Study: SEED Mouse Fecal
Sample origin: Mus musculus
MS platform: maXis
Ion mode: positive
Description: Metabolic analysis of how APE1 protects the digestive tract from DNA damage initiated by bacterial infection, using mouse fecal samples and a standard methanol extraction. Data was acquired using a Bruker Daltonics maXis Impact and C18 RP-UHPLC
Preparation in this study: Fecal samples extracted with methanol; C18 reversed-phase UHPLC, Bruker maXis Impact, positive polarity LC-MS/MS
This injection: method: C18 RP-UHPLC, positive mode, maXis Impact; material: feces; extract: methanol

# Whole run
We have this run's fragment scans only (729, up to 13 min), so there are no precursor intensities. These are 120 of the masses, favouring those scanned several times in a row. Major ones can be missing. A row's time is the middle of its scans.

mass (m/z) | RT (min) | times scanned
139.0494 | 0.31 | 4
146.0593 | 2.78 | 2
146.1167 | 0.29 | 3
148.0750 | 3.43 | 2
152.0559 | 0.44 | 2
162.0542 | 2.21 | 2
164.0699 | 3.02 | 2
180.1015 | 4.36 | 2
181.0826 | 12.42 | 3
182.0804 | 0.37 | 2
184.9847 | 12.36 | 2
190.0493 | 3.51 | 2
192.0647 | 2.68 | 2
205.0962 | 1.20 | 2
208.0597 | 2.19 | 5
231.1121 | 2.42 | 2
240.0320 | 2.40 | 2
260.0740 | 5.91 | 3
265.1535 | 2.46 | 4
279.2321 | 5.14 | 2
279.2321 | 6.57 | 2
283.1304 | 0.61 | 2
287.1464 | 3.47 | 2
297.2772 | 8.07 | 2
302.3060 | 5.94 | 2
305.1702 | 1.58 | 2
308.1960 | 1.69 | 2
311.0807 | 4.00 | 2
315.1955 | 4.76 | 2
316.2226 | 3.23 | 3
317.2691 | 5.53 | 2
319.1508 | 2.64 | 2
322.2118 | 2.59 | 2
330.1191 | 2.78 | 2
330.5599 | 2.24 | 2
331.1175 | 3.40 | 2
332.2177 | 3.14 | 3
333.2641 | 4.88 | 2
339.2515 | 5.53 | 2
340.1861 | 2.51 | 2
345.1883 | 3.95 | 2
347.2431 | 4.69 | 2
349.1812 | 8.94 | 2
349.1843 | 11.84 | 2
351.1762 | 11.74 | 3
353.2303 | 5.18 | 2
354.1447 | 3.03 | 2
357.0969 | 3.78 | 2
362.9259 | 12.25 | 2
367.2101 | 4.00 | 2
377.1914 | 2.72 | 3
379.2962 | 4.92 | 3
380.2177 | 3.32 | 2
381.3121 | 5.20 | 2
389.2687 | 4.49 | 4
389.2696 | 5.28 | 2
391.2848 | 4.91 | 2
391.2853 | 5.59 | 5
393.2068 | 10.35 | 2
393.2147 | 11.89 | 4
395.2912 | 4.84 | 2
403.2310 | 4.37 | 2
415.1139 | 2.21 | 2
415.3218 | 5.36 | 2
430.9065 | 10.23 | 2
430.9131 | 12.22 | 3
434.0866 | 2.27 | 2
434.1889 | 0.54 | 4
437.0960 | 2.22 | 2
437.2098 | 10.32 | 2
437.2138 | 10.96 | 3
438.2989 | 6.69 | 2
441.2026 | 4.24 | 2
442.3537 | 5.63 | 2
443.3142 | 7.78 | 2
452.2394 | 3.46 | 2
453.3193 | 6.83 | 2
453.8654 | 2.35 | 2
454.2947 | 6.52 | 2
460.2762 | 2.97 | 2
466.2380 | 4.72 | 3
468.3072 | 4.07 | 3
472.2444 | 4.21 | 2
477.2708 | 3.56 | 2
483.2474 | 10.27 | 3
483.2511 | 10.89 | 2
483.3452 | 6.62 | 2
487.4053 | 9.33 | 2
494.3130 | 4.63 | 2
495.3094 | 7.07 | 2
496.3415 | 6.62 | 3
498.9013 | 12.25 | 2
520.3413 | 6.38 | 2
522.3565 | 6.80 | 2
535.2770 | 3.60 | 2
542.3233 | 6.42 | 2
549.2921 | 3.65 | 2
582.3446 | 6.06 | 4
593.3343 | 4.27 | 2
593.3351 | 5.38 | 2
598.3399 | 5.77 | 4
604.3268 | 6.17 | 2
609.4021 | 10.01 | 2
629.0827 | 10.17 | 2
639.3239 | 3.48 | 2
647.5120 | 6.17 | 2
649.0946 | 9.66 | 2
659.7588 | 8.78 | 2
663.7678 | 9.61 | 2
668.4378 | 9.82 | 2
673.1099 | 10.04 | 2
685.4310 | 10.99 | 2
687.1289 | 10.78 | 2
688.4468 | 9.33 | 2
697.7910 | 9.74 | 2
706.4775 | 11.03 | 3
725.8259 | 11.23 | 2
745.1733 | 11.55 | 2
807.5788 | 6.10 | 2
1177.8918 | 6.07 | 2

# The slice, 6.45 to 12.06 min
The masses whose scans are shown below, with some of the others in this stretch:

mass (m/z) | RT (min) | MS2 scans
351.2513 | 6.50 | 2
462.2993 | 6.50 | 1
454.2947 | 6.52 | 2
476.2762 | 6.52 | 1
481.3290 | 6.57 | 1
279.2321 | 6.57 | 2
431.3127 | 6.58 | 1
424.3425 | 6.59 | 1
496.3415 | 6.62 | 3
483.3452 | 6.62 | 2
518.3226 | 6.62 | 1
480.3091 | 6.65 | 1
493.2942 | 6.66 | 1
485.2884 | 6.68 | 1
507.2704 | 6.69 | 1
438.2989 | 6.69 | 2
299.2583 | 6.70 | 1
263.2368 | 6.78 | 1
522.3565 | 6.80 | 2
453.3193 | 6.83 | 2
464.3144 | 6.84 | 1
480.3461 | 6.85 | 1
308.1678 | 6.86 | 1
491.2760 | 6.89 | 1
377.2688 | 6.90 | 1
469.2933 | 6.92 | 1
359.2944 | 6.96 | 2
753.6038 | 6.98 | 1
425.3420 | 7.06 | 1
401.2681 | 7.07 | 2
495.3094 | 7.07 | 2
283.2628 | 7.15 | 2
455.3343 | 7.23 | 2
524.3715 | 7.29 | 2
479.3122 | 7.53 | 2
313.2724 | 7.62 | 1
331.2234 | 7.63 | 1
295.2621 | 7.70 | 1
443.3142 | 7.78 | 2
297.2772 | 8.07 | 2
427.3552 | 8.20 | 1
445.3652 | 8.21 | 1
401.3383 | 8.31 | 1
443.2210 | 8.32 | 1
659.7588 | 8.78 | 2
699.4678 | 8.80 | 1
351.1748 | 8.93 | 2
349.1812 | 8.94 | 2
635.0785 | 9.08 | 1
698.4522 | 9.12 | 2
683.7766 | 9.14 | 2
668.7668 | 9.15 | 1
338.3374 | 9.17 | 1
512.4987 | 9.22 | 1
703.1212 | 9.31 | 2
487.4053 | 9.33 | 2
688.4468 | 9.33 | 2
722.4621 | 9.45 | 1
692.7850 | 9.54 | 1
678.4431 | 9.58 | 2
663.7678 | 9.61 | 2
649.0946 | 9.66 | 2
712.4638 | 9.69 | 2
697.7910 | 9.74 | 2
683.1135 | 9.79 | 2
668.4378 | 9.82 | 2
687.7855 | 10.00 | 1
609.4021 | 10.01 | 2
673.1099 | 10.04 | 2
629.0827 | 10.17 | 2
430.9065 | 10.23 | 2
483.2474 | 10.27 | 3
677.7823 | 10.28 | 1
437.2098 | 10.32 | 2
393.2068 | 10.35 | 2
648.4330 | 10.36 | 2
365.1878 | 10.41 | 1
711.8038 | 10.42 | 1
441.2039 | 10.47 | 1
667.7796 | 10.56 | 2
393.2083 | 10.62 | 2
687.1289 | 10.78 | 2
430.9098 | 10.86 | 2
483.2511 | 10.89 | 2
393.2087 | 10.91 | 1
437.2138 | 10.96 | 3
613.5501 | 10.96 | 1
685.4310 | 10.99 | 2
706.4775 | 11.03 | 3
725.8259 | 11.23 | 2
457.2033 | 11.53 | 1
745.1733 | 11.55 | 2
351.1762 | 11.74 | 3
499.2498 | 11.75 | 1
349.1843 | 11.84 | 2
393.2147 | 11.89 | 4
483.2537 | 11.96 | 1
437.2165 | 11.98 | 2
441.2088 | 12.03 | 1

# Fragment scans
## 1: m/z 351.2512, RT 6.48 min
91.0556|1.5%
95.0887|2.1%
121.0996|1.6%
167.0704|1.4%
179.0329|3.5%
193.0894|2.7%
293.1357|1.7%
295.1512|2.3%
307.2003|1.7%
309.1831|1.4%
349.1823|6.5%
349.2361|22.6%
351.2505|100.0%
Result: Likely formula C19H36O4 ([M+Na]+, ion C19H36NaO4+).

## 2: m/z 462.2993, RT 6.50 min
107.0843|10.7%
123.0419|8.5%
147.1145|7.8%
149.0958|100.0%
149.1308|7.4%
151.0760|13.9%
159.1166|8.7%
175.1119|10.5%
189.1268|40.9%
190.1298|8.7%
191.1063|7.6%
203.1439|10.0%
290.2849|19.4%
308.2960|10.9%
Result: Probably LPE O-18:3, C23H44NO6P, as [M+H]+. A better scan would help confirm this.
Assigned peaks: m/z 308.2960 C20H38NO+ | m/z 290.2849 C20H36N+ | m/z 203.1439 C14H19O+ | m/z 191.1063 C12H15O2+ | m/z 189.1268 C13H17O+ | m/z 175.1119 C12H15O+ | m/z 159.1166 C12H15+ | m/z 151.0760 C9H11O2+ | m/z 149.1308 C11H17+ | m/z 149.0958 C10H13O+ | m/z 123.0419 C7H7O2+ | m/z 107.0843 C8H11+

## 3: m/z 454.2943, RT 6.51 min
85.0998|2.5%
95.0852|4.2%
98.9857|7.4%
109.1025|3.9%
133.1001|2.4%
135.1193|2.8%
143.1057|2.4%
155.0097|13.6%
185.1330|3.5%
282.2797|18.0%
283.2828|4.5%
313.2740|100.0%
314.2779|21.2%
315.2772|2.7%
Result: Lipid: LPE 16:0 (C21H44NO7P, [M+H]+).
Assigned peaks: m/z 313.2740 C19H37O3+ | m/z 282.2797 C18H36NO+ | m/z 155.0097 C3H8O5P+ | m/z 98.9857 H4O4P+ | m/z 95.0852 C7H11+

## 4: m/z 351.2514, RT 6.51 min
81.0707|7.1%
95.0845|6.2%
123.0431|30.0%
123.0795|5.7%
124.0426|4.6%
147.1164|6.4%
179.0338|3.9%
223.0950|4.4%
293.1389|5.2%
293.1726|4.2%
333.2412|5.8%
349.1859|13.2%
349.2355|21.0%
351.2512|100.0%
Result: Likely formula C21H34O4 ([M+H]+, ion C21H35O4+). A better scan would help confirm this.
Assigned peaks: m/z 351.2512 C21H35O4+ (precursor) | m/z 333.2412 C21H33O3+ (H2O lost) | m/z 293.1726 C17H25O4+ (C4H10 lost) | m/z 223.0950 C12H15O4+ | m/z 147.1164 C11H15+ | m/z 123.0795 C8H11O+ | m/z 123.0431 C7H7O2+ | m/z 95.0845 C7H11+ | m/z 81.0707 C6H9+

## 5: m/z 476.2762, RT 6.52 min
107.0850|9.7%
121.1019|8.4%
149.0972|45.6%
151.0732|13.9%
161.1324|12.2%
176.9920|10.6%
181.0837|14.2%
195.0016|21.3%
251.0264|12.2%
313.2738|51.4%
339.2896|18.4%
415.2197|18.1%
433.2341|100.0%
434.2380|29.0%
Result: Appears at about the same time as scan 3, and together they fit one molecule, C21H44NO7P, as [M+H]+ there and [M+Na]+ here. Probably LPE 16:0, C21H44NO7P, as [M+Na]+.
Assigned peaks: m/z 433.2341 C19H39NaO7P+ (C2H5N lost) | m/z 415.2197 C19H37NaO6P+ (C2H7NO lost) | m/z 339.2896 C19H40NaO3+ | m/z 313.2738 C19H37O3+ | m/z 195.0016 C3H9NaO6P+ | m/z 176.9920 C3H7NaO5P+ | m/z 161.1324 C12H17+ | m/z 149.0972 C10H13O+ | m/z 121.1019 C9H13+ | m/z 107.0850 C8H11+

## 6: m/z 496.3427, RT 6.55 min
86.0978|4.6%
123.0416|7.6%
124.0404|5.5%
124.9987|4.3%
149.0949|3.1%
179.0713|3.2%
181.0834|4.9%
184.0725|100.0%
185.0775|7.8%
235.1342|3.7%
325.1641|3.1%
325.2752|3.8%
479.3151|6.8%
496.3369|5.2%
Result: Ion formula probably C24H51NO7P+. Class: Glycerophospholipids.
Assigned peaks: m/z 496.3369 C24H51NO7P+ (precursor) | m/z 479.3151 C24H48O7P+ (NH3 lost) | m/z 184.0725 C5H15NO4P+ | m/z 181.0834 C10H13O3+ | m/z 124.9987 C2H6O4P+ | m/z 124.0404 C6H6NO2+ | m/z 86.0978 C5H12N+

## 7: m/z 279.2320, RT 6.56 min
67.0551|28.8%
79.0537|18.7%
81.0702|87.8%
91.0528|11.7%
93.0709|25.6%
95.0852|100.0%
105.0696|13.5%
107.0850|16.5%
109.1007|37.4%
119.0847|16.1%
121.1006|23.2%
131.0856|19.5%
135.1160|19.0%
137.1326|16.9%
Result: [M+H]+ of FA 18:3, C18H30O2; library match, given at the level the spectrum supports.
Assigned peaks: m/z 137.1326 C10H17+ | m/z 135.1160 C10H15+ | m/z 131.0856 C10H11+ | m/z 121.1006 C9H13+ | m/z 119.0847 C9H11+ | m/z 109.1007 C8H13+ | m/z 107.0850 C8H11+ | m/z 105.0696 C8H9+ | m/z 95.0852 C7H11+ | m/z 93.0709 C7H9+ | m/z 91.0528 C7H7+ | m/z 81.0702 C6H9+ | m/z 79.0537 C6H7+ | m/z 67.0551 C5H7+

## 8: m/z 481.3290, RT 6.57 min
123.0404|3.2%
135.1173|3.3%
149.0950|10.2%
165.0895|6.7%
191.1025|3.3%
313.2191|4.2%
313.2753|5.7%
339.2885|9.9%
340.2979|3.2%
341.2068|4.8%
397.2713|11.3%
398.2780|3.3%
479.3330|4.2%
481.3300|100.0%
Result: By mass alone: 135.1173 C10H15+. Formula candidates: C26H45N2O6+ 0.32.

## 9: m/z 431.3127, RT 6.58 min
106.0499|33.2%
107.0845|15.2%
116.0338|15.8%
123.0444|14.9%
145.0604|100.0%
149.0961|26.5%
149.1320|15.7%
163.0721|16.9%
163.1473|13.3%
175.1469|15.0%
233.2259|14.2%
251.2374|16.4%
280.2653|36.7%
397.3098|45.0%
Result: Likely formula C22H42N2O6 ([M+H]+, ion C22H43N2O6+).
Assigned peaks: m/z 280.2653 C18H34NO+ | m/z 251.2374 C17H31O+ | m/z 233.2259 C17H29+ | m/z 175.1469 C13H19+ | m/z 163.1473 C12H19+ | m/z 163.0721 C5H11N2O4+ | m/z 149.1320 C11H17+ | m/z 149.0961 C10H13O+ | m/z 145.0604 C5H9N2O3+ | m/z 123.0444 C7H7O2+ | m/z 116.0338 C4H6NO3+ | m/z 107.0845 C8H11+ | m/z 106.0499 C3H8NO3+

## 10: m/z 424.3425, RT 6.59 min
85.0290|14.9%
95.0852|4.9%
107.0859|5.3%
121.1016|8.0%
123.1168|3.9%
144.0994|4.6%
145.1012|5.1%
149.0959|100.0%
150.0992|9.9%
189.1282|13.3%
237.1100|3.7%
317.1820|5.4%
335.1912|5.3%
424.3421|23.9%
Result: Probably CAR 18:2, C25H46NO4, as [M]+. A better scan would help confirm this.
Assigned peaks: m/z 424.3421 C25H46NO4+ (precursor) | m/z 189.1282 C13H17O+ | m/z 149.0959 C10H13O+ | m/z 145.1012 C11H13+ | m/z 121.1016 C9H13+ | m/z 107.0859 C8H11+ | m/z 95.0852 C7H11+ | m/z 85.0290 C4H5O2+

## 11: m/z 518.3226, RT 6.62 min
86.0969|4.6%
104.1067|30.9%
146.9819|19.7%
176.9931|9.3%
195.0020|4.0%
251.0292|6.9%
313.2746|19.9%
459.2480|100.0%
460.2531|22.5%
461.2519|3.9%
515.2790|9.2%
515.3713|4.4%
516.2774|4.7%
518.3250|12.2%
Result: C24H50NO7P, [M+Na]+: LPC 16:0 or an isomer (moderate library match).
Assigned peaks: m/z 518.3250 C24H50NNaO7P+ (precursor) | m/z 459.2480 C21H41NaO7P+ (C3H9N lost) | m/z 313.2746 C19H37O3+ | m/z 146.9819 C2H5NaO4P+ | m/z 104.1067 C5H14NO+ | m/z 86.0969 C5H12N+

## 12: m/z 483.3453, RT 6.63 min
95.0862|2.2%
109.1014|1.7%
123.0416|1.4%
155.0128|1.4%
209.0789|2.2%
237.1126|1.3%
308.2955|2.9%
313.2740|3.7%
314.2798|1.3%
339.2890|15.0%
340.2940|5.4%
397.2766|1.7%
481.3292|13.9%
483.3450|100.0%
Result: By mass alone: 109.1014 C8H13+, 95.0862 C7H11+. Formula candidates: C26H47N2O6+ 0.10.

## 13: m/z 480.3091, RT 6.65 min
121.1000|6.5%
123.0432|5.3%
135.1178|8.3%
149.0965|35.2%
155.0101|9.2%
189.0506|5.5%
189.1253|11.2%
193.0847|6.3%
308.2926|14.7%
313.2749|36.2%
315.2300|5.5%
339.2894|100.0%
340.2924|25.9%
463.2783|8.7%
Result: Fragments are those of a lysophosphatidylethanolamine. Mass fits LPE 18:1, C23H46NO7P, as [M+H]+.
Assigned peaks: m/z 463.2783 C23H44O7P+ (NH3 lost) | m/z 339.2894 C21H39O3+ | m/z 315.2300 C21H31O2+ | m/z 313.2749 C19H37O3+ | m/z 308.2926 C20H38NO+ | m/z 193.0847 C11H13O3+ | m/z 189.1253 C13H17O+ | m/z 189.0506 C4H14O6P+ | m/z 155.0101 C3H8O5P+ | m/z 149.0965 C10H13O+ | m/z 135.1178 C10H15+ | m/z 123.0432 C7H7O2+ | m/z 121.1000 C9H13+

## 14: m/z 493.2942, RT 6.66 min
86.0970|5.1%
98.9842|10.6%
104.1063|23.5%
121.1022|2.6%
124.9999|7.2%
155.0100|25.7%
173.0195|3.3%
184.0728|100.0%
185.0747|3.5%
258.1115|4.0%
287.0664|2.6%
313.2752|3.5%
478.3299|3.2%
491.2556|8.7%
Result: By mass alone: 104.1063 C5H14NO+, 86.0970 C5H12N+. Commonly read as 104.1063 (choline), though other structures fit.

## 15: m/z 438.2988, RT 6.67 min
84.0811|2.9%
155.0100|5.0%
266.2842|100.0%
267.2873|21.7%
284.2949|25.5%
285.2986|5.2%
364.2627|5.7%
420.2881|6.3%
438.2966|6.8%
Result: Tentative: LPE O-16:1 (C21H44NO6P, [M+H]+).
Assigned peaks: m/z 438.2966 C21H45NO6P+ (precursor) | m/z 420.2881 C21H43NO5P+ (H2O lost) | m/z 364.2627 C18H39NO4P+ (C3H6O2 lost) | m/z 284.2949 C18H38NO+ | m/z 266.2842 C18H36N+ | m/z 155.0100 C3H8O5P+ | m/z 84.0811 C5H10N+

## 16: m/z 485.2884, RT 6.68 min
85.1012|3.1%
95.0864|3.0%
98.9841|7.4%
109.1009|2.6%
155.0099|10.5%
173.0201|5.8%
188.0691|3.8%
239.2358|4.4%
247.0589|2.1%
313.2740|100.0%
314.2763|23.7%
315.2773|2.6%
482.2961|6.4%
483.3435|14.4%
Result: Tentative: LPG 16:0 (C22H45O9P, [M+H]+).
Assigned peaks: m/z 313.2740 C19H37O3+ | m/z 239.2358 C16H31O+ | m/z 173.0201 C3H10O6P+ | m/z 155.0099 C3H8O5P+ | m/z 109.1009 C8H13+

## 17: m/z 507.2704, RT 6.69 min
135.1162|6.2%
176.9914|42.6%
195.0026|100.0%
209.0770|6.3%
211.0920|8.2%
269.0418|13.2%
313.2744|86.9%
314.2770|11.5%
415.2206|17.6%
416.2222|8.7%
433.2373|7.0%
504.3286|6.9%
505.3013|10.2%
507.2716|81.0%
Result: Appears at about the same time as scan 16, and together they fit one molecule, C22H45O9P, as [M+H]+ there and [M+Na]+ here. Probably LPG 16:0, C22H45O9P, as [M+Na]+.
Assigned peaks: m/z 507.2716 C22H45NaO9P+ (precursor) | m/z 313.2744 C19H37O3+ | m/z 211.0920 C9H16NaO4+ | m/z 176.9914 C3H7NaO5P+ | m/z 135.1162 C10H15+

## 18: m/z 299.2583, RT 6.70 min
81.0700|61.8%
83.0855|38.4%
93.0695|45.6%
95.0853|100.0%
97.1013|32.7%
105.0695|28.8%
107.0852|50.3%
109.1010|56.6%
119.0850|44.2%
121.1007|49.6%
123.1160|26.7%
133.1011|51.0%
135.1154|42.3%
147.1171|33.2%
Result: Tentatively the lipid FA 16:1;O ethyl ester (C18H34O3, [M+H]+).
Assigned peaks: m/z 147.1171 C11H15+ | m/z 135.1154 C10H15+ | m/z 133.1011 C10H13+ | m/z 123.1160 C9H15+ | m/z 121.1007 C9H13+ | m/z 119.0850 C9H11+ | m/z 109.1010 C8H13+ | m/z 107.0852 C8H11+ | m/z 105.0695 C8H9+ | m/z 97.1013 C7H13+ | m/z 95.0853 C7H11+ | m/z 93.0695 C7H9+ | m/z 83.0855 C6H11+ | m/z 81.0700 C6H9+

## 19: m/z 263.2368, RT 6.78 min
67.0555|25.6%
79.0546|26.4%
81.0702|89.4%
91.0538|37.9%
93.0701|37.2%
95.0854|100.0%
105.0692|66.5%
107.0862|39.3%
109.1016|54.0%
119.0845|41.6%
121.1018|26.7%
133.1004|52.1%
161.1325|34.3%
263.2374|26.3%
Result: Appears at about the same time as scan 18, and together they fit one molecule, C18H34O3, as [M+H]+ there and [M+H-2H2O]+ here. That would make the ion C18H31O+.
Assigned peaks: m/z 263.2374 C18H31O+ (precursor) | m/z 161.1325 C12H17+ | m/z 133.1004 C10H13+ | m/z 121.1018 C9H13+ | m/z 119.0845 C9H11+ | m/z 109.1016 C8H13+ | m/z 107.0862 C8H11+ | m/z 105.0692 C8H9+ | m/z 95.0854 C7H11+ | m/z 93.0701 C7H9+ | m/z 91.0538 C7H7+ | m/z 81.0702 C6H9+ | m/z 79.0546 C6H7+ | m/z 67.0555 C5H7+

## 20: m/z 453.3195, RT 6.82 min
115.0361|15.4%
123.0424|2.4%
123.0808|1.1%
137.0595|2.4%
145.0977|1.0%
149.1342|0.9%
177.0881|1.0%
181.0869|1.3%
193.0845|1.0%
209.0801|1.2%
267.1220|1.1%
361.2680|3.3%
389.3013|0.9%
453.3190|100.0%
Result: Ion formula probably C24H46NaO6+. A better scan would help confirm this.
Chance of each structure for C24H46O6 [M+Na]+: Sorbitan stearate, CCCCCCCCCCCCCCCCCC(=O)OCC(O)C1OCC(O)C1O, p=0.18 | not listed, p=0.82
Assigned peaks: m/z 453.3190 C24H46NaO6+ (precursor) | m/z 389.3013 C23H42NaO3+ (CH2O2 + H2O lost) | m/z 361.2680 C21H38NaO3+ (C3H8O3 lost) | m/z 267.1220 C12H20NaO5+ | m/z 181.0869 C10H13O3+ | m/z 177.0881 C9H14NaO2+ | m/z 137.0595 C8H9O2+ | m/z 123.0808 C8H11O+ | m/z 115.0361 C3H8NaO3+

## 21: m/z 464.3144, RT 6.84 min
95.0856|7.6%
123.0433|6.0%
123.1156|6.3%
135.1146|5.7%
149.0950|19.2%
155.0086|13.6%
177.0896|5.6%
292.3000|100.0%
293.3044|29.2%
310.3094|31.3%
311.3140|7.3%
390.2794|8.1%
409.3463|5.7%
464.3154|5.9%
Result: Likely formula C23H46NO6P ([M+H]+, ion C23H47NO6P+).
Chance of each structure for C23H46NO6P [M+H]+: CCCCCC=CCC=CCCCCCCCCNCCOP(=O)(O)OCC(O)CO (in silico), p=0.14 | not listed, p=0.86
Assigned peaks: m/z 464.3154 C23H47NO6P+ (precursor) | m/z 390.2794 C20H41NO4P+ (C3H6O2 lost) | m/z 310.3094 C20H40NO+ | m/z 292.3000 C20H38N+ | m/z 177.0896 C11H13O2+ | m/z 155.0086 C3H8O5P+ | m/z 149.0950 C10H13O+ | m/z 135.1146 C10H15+ | m/z 123.1156 C9H15+ | m/z 123.0433 C7H7O2+ | m/z 95.0856 C7H11+

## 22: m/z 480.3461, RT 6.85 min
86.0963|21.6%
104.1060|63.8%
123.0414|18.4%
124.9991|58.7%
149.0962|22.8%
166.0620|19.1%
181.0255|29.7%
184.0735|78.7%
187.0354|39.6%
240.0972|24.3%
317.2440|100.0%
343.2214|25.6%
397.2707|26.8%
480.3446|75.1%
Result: Likely formula C24H50NO6P ([M+H]+, ion C24H51NO6P+).
Assigned peaks: m/z 480.3446 C24H51NO6P+ (precursor) | m/z 397.2707 C19H42O6P+ (C5H9N lost) | m/z 343.2214 C15H36O6P+ | m/z 317.2440 C21H33O2+ | m/z 240.0972 C8H19NO5P+ | m/z 187.0354 C4H12O6P+ | m/z 181.0255 C5H10O5P+ | m/z 166.0620 C5H13NO3P+ | m/z 149.0962 C10H13O+ | m/z 124.9991 C2H6O4P+ | m/z 104.1060 C5H14NO+ | m/z 86.0963 C5H12N+

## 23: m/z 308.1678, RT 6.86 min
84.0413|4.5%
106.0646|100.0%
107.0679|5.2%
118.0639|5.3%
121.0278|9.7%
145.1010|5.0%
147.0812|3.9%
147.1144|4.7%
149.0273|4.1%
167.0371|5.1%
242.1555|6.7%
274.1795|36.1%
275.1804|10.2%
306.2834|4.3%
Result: Precursor loses H2S to 274.1795. Formula candidates: C17H26NO2S+ 0.43.

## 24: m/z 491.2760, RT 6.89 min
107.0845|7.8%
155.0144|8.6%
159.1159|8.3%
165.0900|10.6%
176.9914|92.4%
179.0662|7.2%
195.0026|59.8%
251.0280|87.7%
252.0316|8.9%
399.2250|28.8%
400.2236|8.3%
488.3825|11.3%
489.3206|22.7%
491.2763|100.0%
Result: Tentatively the lipid LPG O-16:1 (C22H45O8P, [M+Na]+).
Assigned peaks: m/z 491.2763 C22H45NaO8P+ (precursor) | m/z 176.9914 C3H7NaO5P+ | m/z 159.1159 C12H15+

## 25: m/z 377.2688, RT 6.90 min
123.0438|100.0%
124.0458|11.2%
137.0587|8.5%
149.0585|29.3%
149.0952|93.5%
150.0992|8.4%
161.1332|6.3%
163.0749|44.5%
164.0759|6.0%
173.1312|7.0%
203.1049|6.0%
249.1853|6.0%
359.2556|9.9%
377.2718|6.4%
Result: Composition C23H37O4+; not identified further.
Assigned peaks: m/z 377.2718 C23H37O4+ (precursor) | m/z 359.2556 C23H35O3+ (H2O lost) | m/z 249.1853 C16H25O2+ | m/z 203.1049 C13H15O2+ | m/z 173.1312 C13H17+ | m/z 163.0749 C10H11O2+ | m/z 161.1332 C12H17+ | m/z 149.0952 C10H13O+ | m/z 149.0585 C9H9O2+ | m/z 137.0587 C8H9O2+ | m/z 123.0438 C7H7O2+

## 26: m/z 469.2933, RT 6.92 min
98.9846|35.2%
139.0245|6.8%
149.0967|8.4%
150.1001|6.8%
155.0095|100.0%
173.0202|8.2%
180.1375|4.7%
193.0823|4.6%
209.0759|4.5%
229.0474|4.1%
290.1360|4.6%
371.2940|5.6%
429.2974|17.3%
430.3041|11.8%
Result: Comes out with scan 24, and together they fit one molecule, C22H45O8P, as [M+Na]+ there and [M+H]+ here. Tentatively the lipid LPG O-16:1 (C22H45O8P, [M+H]+). A better scan would help confirm this.
Assigned peaks: m/z 173.0202 C3H10O6P+ | m/z 155.0095 C3H8O5P+ | m/z 149.0967 C10H13O+ | m/z 98.9846 H4O4P+

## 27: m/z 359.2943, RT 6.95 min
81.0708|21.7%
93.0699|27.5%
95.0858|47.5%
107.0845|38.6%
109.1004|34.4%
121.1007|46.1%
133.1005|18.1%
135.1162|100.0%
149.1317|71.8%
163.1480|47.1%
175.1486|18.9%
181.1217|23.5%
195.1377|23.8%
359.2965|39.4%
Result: Composition C24H39O2+; not identified further. Class: Steroids and steroid derivatives.
Assigned peaks: m/z 359.2965 C24H39O2+ (precursor) | m/z 195.1377 C12H19O2+ | m/z 181.1217 C11H17O2+ | m/z 175.1486 C13H19+ | m/z 163.1480 C12H19+ | m/z 149.1317 C11H17+ | m/z 135.1162 C10H15+ | m/z 133.1005 C10H13+ | m/z 121.1007 C9H13+ | m/z 109.1004 C8H13+ | m/z 107.0845 C8H11+ | m/z 95.0858 C7H11+ | m/z 93.0699 C7H9+ | m/z 81.0708 C6H9+

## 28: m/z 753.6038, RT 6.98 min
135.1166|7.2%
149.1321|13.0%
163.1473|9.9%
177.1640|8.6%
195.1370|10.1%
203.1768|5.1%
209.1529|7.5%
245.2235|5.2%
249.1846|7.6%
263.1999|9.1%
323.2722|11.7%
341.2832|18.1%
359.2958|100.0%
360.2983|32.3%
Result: Composition C48H81O6+; not identified further.
Assigned peaks: m/z 359.2958 C24H39O2+ | m/z 341.2832 C24H37O+ | m/z 323.2722 C24H35+ | m/z 263.1999 C17H27O2+ | m/z 249.1846 C16H25O2+ | m/z 245.2235 C18H29+ | m/z 209.1529 C13H21O2+ | m/z 203.1768 C15H23+ | m/z 195.1370 C12H19O2+ | m/z 177.1640 C13H21+ | m/z 163.1473 C12H19+ | m/z 149.1321 C11H17+ | m/z 135.1166 C10H15+

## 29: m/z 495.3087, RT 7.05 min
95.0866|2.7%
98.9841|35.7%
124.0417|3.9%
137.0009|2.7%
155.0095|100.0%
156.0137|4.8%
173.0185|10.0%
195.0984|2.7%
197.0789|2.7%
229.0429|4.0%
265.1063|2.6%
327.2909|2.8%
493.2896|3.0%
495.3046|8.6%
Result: Likely formula C24H47O8P ([M+H]+, ion C24H48O8P+).
Assigned peaks: m/z 495.3046 C24H48O8P+ (precursor) | m/z 155.0095 C3H8O5P+ | m/z 98.9841 H4O4P+

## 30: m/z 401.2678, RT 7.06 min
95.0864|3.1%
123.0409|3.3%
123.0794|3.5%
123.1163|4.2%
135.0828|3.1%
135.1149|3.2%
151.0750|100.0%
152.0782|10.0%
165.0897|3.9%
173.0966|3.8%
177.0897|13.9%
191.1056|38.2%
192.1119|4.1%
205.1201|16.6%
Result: Tentatively 11'-carboxy-gamma-tocotrienol, CC(=CCCC1(C)CCc2cc(O)c(C)c(C)c2O1)CCC=C(C)CCC(=O)O (C25H36O4, [M+H]+).
Chance of each structure for C25H36O4 [M+H]+: 11'-carboxy-gamma-tocotrienol, CC(=CCCC1(C)CCc2cc(O)c(C)c(C)c2O1)CCC=C(C)CCC(=O)O, p=0.56 | not listed, p=0.44
Assigned peaks: m/z 205.1201 C13H17O2+ | m/z 191.1056 C12H15O2+ | m/z 177.0897 C11H13O2+ | m/z 151.0750 C9H11O2+ | m/z 123.1163 C9H15+

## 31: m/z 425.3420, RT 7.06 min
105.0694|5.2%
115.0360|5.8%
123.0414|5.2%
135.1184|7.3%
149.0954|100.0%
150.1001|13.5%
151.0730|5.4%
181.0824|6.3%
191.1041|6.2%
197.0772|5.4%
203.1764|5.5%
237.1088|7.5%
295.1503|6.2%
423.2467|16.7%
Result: Ion formula probably C29H45O2+.
Chance of each structure for C29H44O2 [M+H]+: alpha-Tocotrienol, CC(C)=CCCC(C)=CCCC(C)=CCCC1(C)CCc2c(C)c(O)c(C)c(C)c2O1, p=0.49 | CCC(C)=CCCC(C)=CCCC(C)=CCCC1CCc2c(C)c(O)c(C)c(C)c2O1, p=0.04 | not listed, p=0.47
Assigned peaks: m/z 191.1041 C12H15O2+ | m/z 149.0954 C10H13O+ | m/z 105.0694 C8H9+

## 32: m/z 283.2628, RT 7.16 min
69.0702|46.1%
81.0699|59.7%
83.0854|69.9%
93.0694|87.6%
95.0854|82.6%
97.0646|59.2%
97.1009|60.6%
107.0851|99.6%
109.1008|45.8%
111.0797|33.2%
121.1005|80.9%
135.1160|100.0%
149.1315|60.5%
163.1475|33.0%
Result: Composition C18H35O2+; not identified further.
Assigned peaks: m/z 149.1315 C11H17+ | m/z 135.1160 C10H15+ | m/z 121.1005 C9H13+ | m/z 111.0797 C7H11O+ | m/z 109.1008 C8H13+ | m/z 107.0851 C8H11+ | m/z 97.1009 C7H13+ | m/z 97.0646 C6H9O+ | m/z 95.0854 C7H11+ | m/z 93.0694 C7H9+ | m/z 83.0854 C6H11+ | m/z 81.0699 C6H9+ | m/z 69.0702 C5H9+

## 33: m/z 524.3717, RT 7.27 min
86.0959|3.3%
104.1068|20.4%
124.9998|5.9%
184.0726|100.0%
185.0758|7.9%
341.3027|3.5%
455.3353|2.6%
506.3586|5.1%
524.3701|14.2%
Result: [M+H]+ of LPC 18:0, C26H54NO7P (rule-based lipid annotation).
Assigned peaks: m/z 524.3701 C26H55NO7P+ (precursor) | m/z 506.3586 C26H53NO6P+ (H2O lost) | m/z 184.0726 C5H15NO4P+ | m/z 124.9998 C2H6O4P+ | m/z 104.1068 C5H14NO+

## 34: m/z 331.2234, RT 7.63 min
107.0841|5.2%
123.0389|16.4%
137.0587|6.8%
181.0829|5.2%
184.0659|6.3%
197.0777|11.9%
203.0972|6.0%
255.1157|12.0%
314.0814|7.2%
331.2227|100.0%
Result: Ion formula probably C21H31O3+. A better scan would help confirm this.

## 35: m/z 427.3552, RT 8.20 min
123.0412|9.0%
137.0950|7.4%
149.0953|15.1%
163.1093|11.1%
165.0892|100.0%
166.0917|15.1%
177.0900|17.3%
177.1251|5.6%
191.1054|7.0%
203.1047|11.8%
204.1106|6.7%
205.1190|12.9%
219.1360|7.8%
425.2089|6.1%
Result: Composition C29H47O2+; not identified further. Class: Prenol lipids.
Chance of each structure for C29H46O2 [M+H]+: CC(C)=CCCC(C)=CCCC(C)CCCC1(C)CCc2c(C)c(O)c(C)c(C)c2O1, p=0.48 | not listed, p=0.52
Assigned peaks: m/z 219.1360 C14H19O2+ | m/z 203.1047 C13H15O2+ | m/z 191.1054 C12H15O2+ | m/z 177.1251 C12H17O+ | m/z 177.0900 C11H13O2+ | m/z 165.0892 C10H13O2+ | m/z 149.0953 C10H13O+ | m/z 137.0950 C9H13O+

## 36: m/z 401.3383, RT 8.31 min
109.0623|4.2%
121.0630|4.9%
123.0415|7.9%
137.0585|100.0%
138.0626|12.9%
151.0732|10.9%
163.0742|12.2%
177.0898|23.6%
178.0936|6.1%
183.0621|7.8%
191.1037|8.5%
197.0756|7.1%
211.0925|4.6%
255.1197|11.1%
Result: Ion formula probably C27H45O2+. A better scan would help confirm this.
Assigned peaks: m/z 177.0898 C11H13O2+ | m/z 163.0742 C10H11O2+ | m/z 151.0732 C9H11O2+ | m/z 137.0585 C8H9O2+ | m/z 121.0630 C8H9O+

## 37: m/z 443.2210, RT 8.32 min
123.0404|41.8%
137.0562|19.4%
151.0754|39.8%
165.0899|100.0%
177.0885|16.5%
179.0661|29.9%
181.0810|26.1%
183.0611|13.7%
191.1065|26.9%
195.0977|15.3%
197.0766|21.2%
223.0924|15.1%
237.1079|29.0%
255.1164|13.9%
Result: Formula candidates: C21H35N2O6S+ 0.08.

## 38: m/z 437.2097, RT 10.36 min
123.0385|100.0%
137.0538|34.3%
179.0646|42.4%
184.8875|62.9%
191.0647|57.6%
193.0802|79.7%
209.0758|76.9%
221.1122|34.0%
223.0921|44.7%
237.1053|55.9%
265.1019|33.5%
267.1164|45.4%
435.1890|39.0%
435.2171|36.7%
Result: Ion formula probably C21H34NaO8+. A better scan would help confirm this. Some main peaks are unassigned, so the spectrum may be mixed.

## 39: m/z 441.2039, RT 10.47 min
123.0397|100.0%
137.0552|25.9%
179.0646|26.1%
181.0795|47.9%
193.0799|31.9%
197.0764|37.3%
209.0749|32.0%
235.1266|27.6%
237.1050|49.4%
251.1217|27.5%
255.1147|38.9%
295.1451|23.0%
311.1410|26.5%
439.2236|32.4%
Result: Composition C20H34NaO9+; not identified further. A better scan would help confirm this. Some main peaks are unassigned, so the spectrum may be mixed.

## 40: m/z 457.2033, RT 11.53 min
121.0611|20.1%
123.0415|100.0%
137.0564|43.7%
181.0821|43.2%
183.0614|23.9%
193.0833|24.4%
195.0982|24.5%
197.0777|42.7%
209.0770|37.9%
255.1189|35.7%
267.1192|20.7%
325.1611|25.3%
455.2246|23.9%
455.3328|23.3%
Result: Precursor loses C5H8O4 to 325.1611. Formula candidates: C20H34NaO10+ 0.12.

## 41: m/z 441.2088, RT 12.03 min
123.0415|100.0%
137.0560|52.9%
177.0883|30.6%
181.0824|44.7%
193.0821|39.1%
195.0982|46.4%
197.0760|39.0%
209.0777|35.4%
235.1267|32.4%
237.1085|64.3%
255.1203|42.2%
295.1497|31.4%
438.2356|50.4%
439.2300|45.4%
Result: Likely formula C20H34O9 ([M+Na]+, ion C20H34NaO9+).
Assigned peaks: m/z 295.1497 C14H24NaO5+ | m/z 237.1085 C11H18NaO4+ | m/z 209.0777 C9H14NaO4+ | m/z 197.0760 C8H14NaO4+ | m/z 195.0982 C9H16NaO3+ | m/z 193.0821 C9H14NaO3+ | m/z 181.0824 C8H14NaO3+ | m/z 177.0883 C9H14NaO2+ | m/z 137.0560 C6H10NaO2+ | m/z 123.0415 C5H8NaO2+

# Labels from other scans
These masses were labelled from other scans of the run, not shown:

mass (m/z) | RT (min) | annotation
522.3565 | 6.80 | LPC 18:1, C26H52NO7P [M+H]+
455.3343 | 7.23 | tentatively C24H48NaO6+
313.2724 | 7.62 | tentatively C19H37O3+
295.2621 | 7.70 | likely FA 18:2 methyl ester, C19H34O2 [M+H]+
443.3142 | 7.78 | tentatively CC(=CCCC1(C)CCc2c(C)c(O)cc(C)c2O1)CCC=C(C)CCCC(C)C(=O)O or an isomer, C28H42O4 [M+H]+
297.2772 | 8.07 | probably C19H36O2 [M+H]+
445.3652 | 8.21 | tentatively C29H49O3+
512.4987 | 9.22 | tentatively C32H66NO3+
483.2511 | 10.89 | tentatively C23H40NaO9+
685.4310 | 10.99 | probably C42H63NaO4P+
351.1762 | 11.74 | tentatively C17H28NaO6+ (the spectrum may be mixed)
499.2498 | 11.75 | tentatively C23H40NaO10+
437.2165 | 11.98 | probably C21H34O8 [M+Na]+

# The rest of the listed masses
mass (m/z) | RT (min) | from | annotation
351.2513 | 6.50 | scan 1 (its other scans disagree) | probably C19H36O4 [M+Na]+
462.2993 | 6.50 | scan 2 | likely LPE O-18:3, C23H44NO6P [M+H]+
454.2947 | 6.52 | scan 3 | LPE 16:0, C21H44NO7P [M+H]+
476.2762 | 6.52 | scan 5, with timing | probably [M+Na]+ of the molecule that gives 454.2947 (LPE 16:0)
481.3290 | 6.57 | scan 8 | unknown
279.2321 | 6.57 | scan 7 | putatively FA 18:3, C18H30O2 [M+H]+
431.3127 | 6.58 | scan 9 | probably C22H42N2O6 [M+H]+
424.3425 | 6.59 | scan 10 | likely CAR 18:2, C25H46NO4 [M]+
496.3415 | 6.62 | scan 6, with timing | probably [M+H]+ of the molecule that gives 518.3226 (tentatively LPC 16:0 or an isomer)
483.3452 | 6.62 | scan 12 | unknown
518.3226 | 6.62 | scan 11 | tentatively LPC 16:0 or an isomer, C24H50NO7P [M+Na]+
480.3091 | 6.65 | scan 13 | LPE 18:1, C23H46NO7P [M+H]+
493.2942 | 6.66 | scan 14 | unknown
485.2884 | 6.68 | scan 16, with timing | probably [M+H]+ of the molecule that gives 507.2704 (likely LPG 16:0)
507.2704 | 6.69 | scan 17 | likely LPG 16:0, C22H45O9P [M+Na]+
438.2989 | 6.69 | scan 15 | tentatively LPE O-16:1 or an isomer, C21H44NO6P [M+H]+
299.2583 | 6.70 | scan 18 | tentatively FA 16:1;O ethyl ester, C18H34O3 [M+H]+
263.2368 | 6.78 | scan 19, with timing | probably [M+H-2H2O]+ of the molecule that gives 299.2583 (tentatively FA 16:1;O ethyl ester)
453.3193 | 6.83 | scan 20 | tentatively C24H46NaO6+
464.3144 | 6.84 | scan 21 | probably C23H46NO6P [M+H]+
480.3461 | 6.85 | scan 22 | probably C24H50NO6P [M+H]+
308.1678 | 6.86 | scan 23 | unknown
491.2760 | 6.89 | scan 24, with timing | probably [M+Na]+ of the molecule that gives 469.2933 (tentatively LPG O-16:1)
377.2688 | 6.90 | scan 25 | C23H37O4+
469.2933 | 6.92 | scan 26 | tentatively LPG O-16:1, C22H45O8P [M+H]+
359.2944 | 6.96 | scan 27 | C24H39O2+
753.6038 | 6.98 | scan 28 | C48H81O6+
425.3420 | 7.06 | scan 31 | tentatively C29H45O2+
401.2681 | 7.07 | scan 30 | tentatively 11'-carboxy-gamma-tocotrienol, C25H36O4 [M+H]+
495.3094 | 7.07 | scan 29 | probably C24H47O8P [M+H]+
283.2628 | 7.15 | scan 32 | C18H35O2+
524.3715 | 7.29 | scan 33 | LPC 18:0, C26H54NO7P [M+H]+
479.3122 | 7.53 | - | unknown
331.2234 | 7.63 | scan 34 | tentatively C21H31O3+
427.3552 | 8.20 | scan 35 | C29H47O2+
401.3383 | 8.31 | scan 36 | tentatively C27H45O2+
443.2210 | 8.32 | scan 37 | unknown
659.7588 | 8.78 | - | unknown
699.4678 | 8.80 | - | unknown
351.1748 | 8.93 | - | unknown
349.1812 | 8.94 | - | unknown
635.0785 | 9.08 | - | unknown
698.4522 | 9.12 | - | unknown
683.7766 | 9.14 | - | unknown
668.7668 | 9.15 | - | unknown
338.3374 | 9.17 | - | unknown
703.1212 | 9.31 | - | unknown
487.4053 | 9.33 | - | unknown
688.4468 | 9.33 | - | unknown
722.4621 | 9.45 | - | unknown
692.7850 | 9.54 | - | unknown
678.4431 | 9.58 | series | likely a PEG-type polymer or detergent, in a series 44.026 Da apart in neutral mass
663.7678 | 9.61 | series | likely a PEG-type polymer or detergent, in a series 44.026 Da apart in neutral mass
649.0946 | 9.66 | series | likely a PEG-type polymer or detergent, in a series 44.026 Da apart in neutral mass
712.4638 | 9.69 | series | likely a PEG-type polymer or detergent, in a series 44.026 Da apart in neutral mass
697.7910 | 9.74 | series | likely a PEG-type polymer or detergent, in a series 44.026 Da apart in neutral mass
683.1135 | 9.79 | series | likely a PEG-type polymer or detergent, in a series 44.026 Da apart in neutral mass
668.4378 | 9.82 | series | likely a PEG-type polymer or detergent, in a series 44.026 Da apart in neutral mass
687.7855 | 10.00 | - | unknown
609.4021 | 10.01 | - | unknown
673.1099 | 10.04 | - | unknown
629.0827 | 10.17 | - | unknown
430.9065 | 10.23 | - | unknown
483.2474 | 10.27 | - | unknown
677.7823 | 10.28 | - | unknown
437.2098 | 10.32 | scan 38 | tentatively C21H34NaO8+ (the spectrum may be mixed)
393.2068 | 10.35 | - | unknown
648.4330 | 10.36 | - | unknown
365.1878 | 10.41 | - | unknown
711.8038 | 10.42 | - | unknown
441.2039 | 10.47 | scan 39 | probably C20H34NaO9+ (the spectrum may be mixed)
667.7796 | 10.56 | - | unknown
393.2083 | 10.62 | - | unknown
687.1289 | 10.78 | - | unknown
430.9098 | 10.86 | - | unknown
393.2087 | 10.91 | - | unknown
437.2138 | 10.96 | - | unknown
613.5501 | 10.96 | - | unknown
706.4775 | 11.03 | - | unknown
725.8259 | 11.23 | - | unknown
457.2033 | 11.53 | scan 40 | unknown
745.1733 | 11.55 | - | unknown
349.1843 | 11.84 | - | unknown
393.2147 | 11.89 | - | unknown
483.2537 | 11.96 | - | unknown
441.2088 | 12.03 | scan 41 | probably C20H34O9 [M+Na]+

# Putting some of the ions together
- At 6.52 min, 2 masses probably come from one molecule, LPE 16:0 (C21H44NO7P): 454.2947 [M+H]+ and 476.2762 [M+Na]+.
- At 6.62 min, 2 masses probably come from one molecule, tentatively LPC 16:0 or an isomer (C24H50NO7P): 518.3226 [M+Na]+ and 496.3415 [M+H]+.
- At 6.69 min, 2 masses probably come from one molecule, likely LPG 16:0 (C22H45O9P): 507.2704 [M+Na]+ and 485.2884 [M+H]+.
- At 6.70 min, 2 masses probably come from one molecule, tentatively FA 16:1;O ethyl ester (C18H34O3): 299.2583 [M+H]+ and 263.2368 [M+H-2H2O]+.
- At 6.92 min, 2 masses probably come from one molecule, tentatively LPG O-16:1 (C22H45O8P): 469.2933 [M+H]+ and 491.2760 [M+Na]+.